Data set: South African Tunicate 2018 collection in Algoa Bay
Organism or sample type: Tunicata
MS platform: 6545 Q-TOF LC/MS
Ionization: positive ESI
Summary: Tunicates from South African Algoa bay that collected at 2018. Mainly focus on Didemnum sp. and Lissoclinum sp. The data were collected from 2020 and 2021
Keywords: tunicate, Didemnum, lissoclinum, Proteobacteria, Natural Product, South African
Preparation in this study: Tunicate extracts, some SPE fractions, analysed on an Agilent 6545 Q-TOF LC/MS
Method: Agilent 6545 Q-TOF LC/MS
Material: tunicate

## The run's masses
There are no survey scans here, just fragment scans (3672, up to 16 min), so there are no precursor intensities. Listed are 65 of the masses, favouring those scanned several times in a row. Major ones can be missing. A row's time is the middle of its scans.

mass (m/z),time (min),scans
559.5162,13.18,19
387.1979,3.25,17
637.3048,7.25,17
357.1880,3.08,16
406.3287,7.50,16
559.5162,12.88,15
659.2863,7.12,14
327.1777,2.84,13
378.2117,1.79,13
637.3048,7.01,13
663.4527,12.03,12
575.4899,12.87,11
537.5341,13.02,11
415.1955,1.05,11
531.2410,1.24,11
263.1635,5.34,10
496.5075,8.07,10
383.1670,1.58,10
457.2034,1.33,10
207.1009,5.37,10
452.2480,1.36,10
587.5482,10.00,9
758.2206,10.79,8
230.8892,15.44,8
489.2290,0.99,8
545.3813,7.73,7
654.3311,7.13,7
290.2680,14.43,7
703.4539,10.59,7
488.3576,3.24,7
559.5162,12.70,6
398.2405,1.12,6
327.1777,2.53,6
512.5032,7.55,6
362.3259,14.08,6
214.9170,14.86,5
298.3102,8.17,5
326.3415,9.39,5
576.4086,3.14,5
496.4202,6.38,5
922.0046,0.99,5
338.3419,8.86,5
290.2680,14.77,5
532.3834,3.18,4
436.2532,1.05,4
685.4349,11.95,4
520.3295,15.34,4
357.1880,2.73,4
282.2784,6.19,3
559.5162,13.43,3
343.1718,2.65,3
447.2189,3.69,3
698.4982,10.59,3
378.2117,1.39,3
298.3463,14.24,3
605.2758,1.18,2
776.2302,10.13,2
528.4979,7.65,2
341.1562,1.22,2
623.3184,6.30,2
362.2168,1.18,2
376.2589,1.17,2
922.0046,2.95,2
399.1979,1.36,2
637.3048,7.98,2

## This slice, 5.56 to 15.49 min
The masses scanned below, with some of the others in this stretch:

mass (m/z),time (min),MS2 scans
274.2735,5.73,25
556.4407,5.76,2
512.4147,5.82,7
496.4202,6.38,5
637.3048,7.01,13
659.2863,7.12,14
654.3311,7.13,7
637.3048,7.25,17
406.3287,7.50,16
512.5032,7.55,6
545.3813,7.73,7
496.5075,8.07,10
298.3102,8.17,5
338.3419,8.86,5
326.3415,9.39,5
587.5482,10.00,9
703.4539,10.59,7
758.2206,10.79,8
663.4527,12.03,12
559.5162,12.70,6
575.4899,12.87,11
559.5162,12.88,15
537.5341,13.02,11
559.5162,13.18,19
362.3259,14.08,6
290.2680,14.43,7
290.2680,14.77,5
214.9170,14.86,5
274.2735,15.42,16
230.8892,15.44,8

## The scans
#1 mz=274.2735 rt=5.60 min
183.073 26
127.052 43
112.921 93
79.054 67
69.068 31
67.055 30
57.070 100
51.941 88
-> Composition C16H36NO2+; not identified further. Some main peaks are unassigned, so the spectrum may be mixed.

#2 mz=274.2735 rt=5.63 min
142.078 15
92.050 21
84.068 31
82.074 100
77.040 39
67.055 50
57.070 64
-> Tentative composition C16H36NO2+.

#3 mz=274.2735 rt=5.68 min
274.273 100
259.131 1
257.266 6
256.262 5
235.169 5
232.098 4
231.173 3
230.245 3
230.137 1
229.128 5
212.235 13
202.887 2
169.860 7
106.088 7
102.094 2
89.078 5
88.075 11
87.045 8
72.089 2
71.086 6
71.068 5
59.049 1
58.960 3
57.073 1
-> Composition C16H36NO2+; not identified further.

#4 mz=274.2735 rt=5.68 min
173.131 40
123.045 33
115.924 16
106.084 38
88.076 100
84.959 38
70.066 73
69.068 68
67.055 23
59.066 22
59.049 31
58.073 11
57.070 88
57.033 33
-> C16H36NO2+; most likely C16H35NO2 as [M+H]+. No structure assigned.
Chance of each structure:
  Lauryldiethanolamine, CCCCCCCCCCCCN(CCO)CCO as [M+H]+: 0.30
  Palmitic acid, CCCCCCCCCCCCCCCC(=O)O as [M+NH4]+: 0.07
  not listed: 0.63
Peak formulas, by exact mass:
  57.033 = C3H5O+
  57.070 = C4H9+
  59.049 = C3H7O+
  70.066 = C4H8N+
  88.076 = C4H10NO+

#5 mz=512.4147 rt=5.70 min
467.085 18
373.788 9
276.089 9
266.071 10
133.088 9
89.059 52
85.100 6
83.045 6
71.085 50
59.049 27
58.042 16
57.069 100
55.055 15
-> Tentatively Dodecylheptaglycol, CCCCCCCCCCCCOCCOCCOCCOCCOCCOCCOCCO or a related isomer (C26H54O8, [M+NH4]+). Likely class: Organooxygen compounds.
Peak formulas, by exact mass:
  55.055 = C4H7+
  57.069 = C4H9+
  59.049 = C3H7O+
  71.085 = C5H11+
  85.100 = C6H13+
  89.059 = C4H9O2+

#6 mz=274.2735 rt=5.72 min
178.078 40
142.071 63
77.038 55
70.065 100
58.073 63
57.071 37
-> Tentative composition C16H36NO2+. Some main peaks are unassigned, so the spectrum may be mixed.

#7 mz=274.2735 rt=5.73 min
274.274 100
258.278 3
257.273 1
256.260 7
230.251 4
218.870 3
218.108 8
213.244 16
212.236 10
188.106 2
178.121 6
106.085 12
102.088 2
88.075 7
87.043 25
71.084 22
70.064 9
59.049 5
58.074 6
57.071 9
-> Tentatively Lauryldiethanolamine, CCCCCCCCCCCCN(CCO)CCO or a related isomer (C16H35NO2, [M+H]+).

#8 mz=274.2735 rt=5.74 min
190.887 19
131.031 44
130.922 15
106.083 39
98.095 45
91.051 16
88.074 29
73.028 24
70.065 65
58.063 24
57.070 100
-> Composition C16H36NO2+; not identified further. This scan alone may not settle the call.

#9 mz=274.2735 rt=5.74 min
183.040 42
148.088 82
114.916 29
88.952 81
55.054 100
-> Tentative composition C16H36NO2+. This scan alone may not settle the call.

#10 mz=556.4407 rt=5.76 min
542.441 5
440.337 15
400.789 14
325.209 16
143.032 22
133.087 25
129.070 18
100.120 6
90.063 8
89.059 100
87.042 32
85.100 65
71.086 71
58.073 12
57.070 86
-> [M+NH4]+ of C28H58O9; probably Octaethylene glycol monododecyl ether, CCCCCCCCCCCCOCCOCCOCCOCCOCCOCCOCCOCCO or a near isomer. Likely class: Organooxygen compounds.
Peak formulas, by exact mass:
  57.070 = C4H9+
  71.086 = C5H11+
  85.100 = C6H13+
  89.059 = C4H9O2+
  129.070 = C10H9+
  133.087 = C6H13O3+
  440.337 = C25H46NO5+

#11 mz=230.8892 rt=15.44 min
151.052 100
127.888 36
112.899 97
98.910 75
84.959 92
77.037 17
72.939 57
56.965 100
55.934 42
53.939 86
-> Reads as inorganic or metal-containing ion.

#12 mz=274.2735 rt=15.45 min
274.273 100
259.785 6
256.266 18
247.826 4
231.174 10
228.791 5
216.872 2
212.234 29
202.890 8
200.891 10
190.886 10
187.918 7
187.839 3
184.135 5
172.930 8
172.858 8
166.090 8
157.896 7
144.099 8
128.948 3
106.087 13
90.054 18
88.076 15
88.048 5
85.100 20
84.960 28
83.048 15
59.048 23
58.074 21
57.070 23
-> Tentative composition C16H36NO2+.

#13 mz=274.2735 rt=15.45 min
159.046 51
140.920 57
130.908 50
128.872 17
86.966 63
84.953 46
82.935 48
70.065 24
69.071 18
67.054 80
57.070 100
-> Tentative composition C16H36NO2+. Some main peaks are unassigned, so the spectrum may be mixed.

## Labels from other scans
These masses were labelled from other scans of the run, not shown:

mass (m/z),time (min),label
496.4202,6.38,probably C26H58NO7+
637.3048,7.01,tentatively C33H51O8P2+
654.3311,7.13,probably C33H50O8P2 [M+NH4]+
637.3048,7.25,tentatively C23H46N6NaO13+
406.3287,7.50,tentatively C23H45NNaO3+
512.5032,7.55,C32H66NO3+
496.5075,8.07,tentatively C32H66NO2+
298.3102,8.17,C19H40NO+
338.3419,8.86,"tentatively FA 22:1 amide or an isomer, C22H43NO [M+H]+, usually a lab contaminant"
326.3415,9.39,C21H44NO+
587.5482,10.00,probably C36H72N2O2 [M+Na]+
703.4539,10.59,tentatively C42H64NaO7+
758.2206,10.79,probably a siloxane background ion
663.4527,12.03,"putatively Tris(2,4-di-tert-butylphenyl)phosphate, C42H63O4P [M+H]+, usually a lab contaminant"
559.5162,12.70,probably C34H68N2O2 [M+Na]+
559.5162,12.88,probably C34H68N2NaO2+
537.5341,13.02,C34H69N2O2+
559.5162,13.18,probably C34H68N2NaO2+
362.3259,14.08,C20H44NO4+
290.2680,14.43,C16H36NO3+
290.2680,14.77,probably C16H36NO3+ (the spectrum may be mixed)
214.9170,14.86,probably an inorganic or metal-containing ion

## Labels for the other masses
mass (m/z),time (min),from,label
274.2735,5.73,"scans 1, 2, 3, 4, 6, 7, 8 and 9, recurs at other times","tentatively Lauryldiethanolamine or an isomer, C16H35NO2 [M+H]+, usually a lab contaminant (perhaps background, or a peak's tail)"
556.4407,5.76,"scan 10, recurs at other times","likely Octaethylene glycol monododecyl ether or an isomer, C28H58O9 [M+NH4]+, usually a lab contaminant (perhaps background, or a peak's tail)"
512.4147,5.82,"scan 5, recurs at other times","tentatively Dodecylheptaglycol or an isomer, C26H54O8 [M+NH4]+, usually a lab contaminant (perhaps background, or a peak's tail)"
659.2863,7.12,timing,probably [M+Na]+ of the molecule that gives 654.3311 (C33H50O8P2)
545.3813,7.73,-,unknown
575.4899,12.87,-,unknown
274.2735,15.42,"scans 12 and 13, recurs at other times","tentatively C16H36NO2+ (perhaps background, or a peak's tail)"
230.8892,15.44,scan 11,probably an inorganic or metal-containing ion

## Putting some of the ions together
- At 7.13 min, 2 masses probably come from one molecule, C33H50O8P2: 654.3311 [M+NH4]+ and 659.2863 [M+Na]+.